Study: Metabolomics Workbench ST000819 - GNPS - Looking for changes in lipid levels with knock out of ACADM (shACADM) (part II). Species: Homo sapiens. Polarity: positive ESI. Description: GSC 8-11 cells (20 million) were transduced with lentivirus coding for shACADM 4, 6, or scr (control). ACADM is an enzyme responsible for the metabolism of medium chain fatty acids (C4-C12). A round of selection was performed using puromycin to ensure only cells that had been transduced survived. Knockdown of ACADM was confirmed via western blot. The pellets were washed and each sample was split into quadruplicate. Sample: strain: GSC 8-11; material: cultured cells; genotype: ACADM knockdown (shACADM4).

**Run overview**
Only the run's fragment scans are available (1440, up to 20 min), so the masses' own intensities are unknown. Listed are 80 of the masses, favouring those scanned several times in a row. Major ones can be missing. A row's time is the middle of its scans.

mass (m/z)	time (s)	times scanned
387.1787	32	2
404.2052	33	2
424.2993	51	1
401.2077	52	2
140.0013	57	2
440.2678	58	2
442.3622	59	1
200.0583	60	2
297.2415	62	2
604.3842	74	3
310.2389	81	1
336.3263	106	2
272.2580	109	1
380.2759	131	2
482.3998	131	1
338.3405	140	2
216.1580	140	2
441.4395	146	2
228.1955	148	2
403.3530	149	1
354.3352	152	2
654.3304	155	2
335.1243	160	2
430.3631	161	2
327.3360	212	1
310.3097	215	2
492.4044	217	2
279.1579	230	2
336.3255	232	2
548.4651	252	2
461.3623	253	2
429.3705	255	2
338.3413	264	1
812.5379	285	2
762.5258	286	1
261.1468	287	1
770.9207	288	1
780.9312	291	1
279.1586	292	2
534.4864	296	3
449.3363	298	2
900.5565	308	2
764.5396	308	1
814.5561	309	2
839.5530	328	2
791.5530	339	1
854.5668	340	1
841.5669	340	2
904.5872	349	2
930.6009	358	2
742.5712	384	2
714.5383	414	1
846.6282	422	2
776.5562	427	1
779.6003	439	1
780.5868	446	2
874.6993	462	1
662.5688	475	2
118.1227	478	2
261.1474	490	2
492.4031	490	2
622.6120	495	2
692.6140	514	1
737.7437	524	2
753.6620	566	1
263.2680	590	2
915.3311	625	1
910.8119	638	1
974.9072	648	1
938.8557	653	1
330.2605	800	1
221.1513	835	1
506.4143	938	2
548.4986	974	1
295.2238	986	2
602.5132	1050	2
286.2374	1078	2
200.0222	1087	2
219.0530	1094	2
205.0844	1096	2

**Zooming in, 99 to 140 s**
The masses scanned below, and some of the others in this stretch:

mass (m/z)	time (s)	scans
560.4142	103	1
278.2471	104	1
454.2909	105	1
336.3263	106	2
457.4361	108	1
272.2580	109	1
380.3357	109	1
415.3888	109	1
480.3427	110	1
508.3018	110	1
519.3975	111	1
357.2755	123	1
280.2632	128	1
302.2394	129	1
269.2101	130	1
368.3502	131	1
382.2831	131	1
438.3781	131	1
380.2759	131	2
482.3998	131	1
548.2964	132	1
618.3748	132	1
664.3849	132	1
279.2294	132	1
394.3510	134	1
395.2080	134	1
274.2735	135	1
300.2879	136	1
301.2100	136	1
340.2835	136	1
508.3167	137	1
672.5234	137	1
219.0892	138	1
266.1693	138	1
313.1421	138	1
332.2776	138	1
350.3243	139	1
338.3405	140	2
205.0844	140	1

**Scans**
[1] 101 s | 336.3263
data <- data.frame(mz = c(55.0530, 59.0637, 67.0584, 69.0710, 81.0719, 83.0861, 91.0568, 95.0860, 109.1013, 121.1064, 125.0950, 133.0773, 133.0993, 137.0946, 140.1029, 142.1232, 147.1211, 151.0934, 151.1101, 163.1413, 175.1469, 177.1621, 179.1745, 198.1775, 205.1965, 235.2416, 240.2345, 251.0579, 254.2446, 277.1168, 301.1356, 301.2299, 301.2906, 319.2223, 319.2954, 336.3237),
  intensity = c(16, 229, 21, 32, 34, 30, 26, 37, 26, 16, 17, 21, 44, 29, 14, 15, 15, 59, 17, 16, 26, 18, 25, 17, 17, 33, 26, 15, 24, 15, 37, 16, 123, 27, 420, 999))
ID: Neutral losses: H2O + NH3 to 301.2906. Ion formula C22H42NO+; adduct and structure open. A better scan would help confirm this.

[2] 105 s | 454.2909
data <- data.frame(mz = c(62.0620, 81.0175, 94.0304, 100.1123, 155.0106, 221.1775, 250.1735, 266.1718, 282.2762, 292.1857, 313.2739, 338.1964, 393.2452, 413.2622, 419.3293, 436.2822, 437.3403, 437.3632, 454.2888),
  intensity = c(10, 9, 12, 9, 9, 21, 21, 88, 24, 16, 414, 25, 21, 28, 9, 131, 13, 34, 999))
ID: lysophosphatidylethanolamine; LPE 16:0; C21H44NO7P; [M+H]+.

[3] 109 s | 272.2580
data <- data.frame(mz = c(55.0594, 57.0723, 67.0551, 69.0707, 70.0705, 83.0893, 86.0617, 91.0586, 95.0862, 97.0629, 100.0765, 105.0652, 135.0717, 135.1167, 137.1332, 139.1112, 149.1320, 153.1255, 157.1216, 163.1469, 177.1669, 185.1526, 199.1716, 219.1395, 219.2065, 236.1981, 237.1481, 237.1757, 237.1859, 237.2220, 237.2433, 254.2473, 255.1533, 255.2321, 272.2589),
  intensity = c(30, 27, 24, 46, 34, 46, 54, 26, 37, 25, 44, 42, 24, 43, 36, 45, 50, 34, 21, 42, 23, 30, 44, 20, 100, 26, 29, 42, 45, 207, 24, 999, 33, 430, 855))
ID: Ion formula probably C16H34NO2+.

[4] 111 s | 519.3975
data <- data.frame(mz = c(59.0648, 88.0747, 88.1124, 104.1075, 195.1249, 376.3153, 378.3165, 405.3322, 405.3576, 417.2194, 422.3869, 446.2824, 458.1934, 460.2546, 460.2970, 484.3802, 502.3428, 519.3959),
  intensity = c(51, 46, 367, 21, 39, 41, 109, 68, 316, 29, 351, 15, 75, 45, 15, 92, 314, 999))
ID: Low-mass fragments fit 104.1075 C5H14NO+, 88.1124 C5H14N+, 88.0747 C4H10NO+.

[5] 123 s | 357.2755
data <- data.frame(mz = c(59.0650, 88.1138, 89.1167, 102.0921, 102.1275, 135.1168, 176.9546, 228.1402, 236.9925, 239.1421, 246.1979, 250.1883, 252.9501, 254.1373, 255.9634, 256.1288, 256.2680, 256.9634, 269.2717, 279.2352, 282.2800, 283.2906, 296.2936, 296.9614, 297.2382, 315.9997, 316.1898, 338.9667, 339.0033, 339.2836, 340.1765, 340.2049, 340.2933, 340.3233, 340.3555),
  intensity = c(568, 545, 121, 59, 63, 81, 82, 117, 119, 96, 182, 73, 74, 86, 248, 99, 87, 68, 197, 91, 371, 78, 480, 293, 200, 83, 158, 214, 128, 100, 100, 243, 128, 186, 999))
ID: Low-mass fragments fit 135.1168 C10H15+, 102.1275 C6H16N+, 102.0921 C5H12NO+.

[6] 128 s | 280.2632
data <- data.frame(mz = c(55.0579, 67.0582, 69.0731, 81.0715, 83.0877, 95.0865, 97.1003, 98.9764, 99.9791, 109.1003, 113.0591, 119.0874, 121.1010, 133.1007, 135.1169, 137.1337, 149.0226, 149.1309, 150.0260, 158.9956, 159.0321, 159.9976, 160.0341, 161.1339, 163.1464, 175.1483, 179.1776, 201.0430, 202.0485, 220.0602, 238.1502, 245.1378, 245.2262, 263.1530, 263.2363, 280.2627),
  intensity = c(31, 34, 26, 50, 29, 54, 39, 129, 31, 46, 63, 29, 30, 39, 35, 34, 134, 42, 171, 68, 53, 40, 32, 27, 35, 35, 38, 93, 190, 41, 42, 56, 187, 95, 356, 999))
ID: Neutral losses: NH3 to 263.2363, H2O + NH3 to 245.2262. Ion formula C18H34NO+; adduct and structure open.

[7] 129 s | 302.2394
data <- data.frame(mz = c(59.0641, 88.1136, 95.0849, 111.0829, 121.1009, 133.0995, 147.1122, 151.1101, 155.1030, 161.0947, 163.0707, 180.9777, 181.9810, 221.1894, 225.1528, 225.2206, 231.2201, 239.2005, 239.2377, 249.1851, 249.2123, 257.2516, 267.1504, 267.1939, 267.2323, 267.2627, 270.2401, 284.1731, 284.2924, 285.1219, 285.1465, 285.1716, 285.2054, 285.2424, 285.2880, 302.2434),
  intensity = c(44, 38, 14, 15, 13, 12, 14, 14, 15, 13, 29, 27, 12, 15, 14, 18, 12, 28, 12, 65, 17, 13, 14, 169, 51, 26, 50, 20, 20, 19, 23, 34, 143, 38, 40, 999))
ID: Low-mass fragments fit 95.0849 C7H11+.

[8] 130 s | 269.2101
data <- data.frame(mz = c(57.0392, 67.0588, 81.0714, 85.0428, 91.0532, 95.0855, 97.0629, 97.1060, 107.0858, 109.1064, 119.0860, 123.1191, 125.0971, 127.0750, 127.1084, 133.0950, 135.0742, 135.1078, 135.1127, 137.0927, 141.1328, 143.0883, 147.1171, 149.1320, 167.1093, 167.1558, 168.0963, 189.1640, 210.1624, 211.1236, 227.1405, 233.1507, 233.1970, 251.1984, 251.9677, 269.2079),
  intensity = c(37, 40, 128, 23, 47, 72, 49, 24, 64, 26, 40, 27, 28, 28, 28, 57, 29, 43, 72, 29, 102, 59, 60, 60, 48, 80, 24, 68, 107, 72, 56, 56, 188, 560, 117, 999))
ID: Low-mass fragments fit 149.1320 C11H17+, 107.0858 C8H11+, 95.0855 C7H11+.

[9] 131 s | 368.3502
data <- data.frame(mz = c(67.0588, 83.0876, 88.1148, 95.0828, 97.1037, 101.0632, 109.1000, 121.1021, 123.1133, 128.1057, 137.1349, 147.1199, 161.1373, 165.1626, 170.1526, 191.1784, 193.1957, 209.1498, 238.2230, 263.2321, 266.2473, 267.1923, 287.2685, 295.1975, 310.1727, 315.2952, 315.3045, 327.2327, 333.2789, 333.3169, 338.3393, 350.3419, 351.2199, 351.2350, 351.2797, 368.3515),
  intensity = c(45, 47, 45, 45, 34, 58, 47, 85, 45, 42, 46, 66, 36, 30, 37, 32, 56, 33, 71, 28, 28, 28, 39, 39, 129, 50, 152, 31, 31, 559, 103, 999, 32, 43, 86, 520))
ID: Ion formula C23H46NO2+; adduct and structure open.

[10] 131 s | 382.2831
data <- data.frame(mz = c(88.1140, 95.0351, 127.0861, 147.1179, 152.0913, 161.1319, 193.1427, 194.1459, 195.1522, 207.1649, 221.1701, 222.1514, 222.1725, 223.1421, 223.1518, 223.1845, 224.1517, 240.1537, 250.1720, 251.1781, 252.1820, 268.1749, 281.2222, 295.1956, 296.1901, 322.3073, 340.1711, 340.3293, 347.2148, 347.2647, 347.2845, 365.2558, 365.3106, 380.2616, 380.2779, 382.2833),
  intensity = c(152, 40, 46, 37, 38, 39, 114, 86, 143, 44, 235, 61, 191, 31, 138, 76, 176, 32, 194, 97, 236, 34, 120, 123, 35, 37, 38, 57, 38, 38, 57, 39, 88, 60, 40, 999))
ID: Neutral losses: NH3 to 365.2558. Low-mass fragments fit 161.1319 C12H17+.

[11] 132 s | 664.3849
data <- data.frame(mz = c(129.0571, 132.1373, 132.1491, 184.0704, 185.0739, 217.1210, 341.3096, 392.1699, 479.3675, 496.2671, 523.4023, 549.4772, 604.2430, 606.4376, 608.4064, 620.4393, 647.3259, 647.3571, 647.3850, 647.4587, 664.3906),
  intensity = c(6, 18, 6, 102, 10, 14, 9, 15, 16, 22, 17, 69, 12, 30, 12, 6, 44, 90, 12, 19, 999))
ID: Neutral losses: NH3 to 647.3571. Low-mass fragments fit 132.1491 C6H18N3+, 132.1373 C7H18NO+.

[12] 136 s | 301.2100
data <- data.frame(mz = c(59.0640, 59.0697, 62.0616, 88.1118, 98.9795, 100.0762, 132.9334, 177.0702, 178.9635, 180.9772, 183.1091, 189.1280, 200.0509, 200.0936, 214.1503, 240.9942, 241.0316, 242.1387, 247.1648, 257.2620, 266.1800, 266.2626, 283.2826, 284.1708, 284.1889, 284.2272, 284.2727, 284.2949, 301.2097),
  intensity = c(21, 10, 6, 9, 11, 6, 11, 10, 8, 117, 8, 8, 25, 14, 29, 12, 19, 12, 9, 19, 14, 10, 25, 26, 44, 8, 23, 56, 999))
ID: Low-mass fragments fit 100.0762 C5H10NO+, 88.1118 C5H14N+.

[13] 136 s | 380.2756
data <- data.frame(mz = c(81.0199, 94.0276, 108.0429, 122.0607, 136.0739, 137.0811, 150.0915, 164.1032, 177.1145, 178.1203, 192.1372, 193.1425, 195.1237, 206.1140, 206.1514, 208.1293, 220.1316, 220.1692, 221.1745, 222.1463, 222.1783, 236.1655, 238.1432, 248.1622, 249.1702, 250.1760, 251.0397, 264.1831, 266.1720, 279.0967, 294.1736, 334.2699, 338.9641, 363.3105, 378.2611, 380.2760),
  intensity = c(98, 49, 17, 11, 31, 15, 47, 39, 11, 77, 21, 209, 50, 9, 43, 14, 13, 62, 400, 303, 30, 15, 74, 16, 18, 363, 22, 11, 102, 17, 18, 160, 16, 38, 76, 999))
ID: Neutral losses: CH2O2 to 334.2699. Low-mass fragments fit 150.0915 C9H12NO+.

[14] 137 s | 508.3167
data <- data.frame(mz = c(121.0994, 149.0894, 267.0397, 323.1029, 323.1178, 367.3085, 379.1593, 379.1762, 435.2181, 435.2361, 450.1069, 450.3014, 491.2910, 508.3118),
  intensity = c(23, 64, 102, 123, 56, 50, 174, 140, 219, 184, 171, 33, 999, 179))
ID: Neutral losses: NH3 to 491.2910. Ion formula probably C28H47NO5P+.

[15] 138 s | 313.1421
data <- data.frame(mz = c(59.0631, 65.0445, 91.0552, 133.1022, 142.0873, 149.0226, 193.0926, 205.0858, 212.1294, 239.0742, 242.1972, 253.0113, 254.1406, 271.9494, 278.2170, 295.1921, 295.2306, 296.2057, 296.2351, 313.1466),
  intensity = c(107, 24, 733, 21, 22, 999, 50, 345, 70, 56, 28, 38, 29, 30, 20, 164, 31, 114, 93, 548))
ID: Candidate ion formulas, none certain: C16H22FO5+ 1.00. Top candidate: [M+H]+ of C16H21FO5.

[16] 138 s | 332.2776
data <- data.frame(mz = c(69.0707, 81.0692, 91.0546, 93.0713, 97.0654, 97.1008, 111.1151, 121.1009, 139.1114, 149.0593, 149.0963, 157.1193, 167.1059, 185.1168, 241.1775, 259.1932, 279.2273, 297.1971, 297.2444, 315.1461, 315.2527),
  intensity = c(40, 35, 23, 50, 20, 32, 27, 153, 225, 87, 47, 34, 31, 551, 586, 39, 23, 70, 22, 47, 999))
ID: Neutral losses: NH3 to 315.2527. [M+NH4]+ of C18H34O4, probably Dibutyl sebacate, CCCCOC(=O)CCCCCCCCC(=O)OCCCC. Likely class: Fatty Acyls.
Structure candidates for C18H34O4 [M+NH4]+, most likely first:
- Dibutyl sebacate, CCCCOC(=O)CCCCCCCCC(=O)OCCCC: 0.72
- 10-octoxy-10-oxodecanoic acid, CCCCCCCCOC(=O)CCCCCCCCC(=O)O: 0.03
- CC(C)COC(=O)CC(C)CCC(C)CC(=O)OCC(C)C (in silico): 0.03
- something else: 0.22

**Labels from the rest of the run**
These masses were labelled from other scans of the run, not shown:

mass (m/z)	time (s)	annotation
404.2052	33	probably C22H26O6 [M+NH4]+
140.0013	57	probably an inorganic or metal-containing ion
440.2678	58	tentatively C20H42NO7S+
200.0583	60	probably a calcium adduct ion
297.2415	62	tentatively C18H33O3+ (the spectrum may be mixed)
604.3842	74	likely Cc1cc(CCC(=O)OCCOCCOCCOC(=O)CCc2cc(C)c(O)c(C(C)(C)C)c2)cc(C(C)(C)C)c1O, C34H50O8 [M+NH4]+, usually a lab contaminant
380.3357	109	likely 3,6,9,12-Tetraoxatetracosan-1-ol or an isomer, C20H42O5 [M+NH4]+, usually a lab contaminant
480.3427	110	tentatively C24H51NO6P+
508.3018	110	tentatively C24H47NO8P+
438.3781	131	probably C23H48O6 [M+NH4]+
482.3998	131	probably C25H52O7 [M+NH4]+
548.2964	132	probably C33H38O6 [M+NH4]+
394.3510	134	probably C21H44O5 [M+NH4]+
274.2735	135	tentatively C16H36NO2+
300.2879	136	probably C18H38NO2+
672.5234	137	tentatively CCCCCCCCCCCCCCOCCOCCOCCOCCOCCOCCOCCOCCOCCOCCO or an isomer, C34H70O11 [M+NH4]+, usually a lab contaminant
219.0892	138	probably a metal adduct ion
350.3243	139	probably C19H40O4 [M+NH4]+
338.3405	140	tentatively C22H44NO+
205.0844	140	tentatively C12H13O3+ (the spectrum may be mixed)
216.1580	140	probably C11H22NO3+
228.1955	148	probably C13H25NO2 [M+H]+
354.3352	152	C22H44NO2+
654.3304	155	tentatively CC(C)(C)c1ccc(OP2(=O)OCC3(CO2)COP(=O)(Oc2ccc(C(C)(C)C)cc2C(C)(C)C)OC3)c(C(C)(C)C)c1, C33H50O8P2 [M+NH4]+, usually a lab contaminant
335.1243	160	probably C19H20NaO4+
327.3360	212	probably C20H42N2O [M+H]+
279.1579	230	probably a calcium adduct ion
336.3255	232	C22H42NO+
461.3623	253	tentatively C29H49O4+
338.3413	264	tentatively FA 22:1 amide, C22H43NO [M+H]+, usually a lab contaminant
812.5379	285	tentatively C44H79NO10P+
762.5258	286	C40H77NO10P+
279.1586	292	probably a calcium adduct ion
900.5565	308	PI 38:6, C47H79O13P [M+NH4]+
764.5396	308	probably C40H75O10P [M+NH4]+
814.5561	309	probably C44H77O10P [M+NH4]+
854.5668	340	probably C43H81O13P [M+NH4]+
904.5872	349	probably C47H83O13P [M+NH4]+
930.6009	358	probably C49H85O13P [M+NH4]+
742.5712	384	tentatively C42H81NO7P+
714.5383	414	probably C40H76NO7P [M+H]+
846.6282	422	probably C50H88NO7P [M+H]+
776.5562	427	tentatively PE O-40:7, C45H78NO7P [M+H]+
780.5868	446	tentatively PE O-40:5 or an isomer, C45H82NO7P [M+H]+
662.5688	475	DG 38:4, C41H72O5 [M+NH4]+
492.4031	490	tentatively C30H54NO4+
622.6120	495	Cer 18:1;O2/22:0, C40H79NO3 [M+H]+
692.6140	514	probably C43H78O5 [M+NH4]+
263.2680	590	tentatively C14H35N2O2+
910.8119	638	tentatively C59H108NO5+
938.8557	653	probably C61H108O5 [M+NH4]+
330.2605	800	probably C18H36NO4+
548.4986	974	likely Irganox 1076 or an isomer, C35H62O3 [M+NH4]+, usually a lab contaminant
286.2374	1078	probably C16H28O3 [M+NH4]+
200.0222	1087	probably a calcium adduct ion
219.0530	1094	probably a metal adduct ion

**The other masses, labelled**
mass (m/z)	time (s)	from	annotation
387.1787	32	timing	probably [M+H]+ of the molecule that gives 404.2052 (C22H26O6)
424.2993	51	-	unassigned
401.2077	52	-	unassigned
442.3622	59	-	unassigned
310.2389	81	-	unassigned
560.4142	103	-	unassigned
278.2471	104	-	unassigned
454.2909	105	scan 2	LPE 16:0, C21H44NO7P [M+H]+
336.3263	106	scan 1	probably C22H42NO+
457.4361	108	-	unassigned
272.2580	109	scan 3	tentatively C16H34NO2+
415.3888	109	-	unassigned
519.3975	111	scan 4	unassigned
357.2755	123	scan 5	unassigned
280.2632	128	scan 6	probably C18H34NO+
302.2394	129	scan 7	unassigned
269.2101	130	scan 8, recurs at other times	unassigned (perhaps background, or a peak's tail)
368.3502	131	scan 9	C23H46NO2+
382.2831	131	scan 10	unassigned
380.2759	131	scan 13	unassigned
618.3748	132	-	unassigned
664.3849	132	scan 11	unassigned
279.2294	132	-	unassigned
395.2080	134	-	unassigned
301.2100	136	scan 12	unassigned
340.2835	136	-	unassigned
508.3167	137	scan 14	tentatively C28H47NO5P+
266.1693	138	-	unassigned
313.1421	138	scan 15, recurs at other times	unassigned (perhaps background, or a peak's tail)
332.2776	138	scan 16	likely Dibutyl sebacate, C18H34O4 [M+NH4]+, usually a lab contaminant
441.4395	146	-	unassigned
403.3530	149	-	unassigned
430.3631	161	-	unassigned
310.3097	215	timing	probably [M+H-NH3]+ of the molecule that gives 327.3360 (C20H42N2O)
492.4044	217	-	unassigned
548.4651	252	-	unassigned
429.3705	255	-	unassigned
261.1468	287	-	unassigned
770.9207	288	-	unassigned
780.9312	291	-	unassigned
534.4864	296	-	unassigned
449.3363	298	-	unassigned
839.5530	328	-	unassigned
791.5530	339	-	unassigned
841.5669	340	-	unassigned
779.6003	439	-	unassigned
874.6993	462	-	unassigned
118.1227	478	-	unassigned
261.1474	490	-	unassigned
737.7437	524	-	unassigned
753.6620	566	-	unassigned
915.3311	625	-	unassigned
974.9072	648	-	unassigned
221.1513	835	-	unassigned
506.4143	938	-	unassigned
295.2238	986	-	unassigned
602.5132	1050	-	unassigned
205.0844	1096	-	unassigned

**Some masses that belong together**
- At 33 s, 2 masses probably come from one molecule, C22H26O6: 404.2052 [M+NH4]+ and 387.1787 [M+H]+.
- At 212 s, 2 masses probably come from one molecule, C20H42N2O: 327.3360 [M+H]+ and 310.3097 [M+H-NH3]+.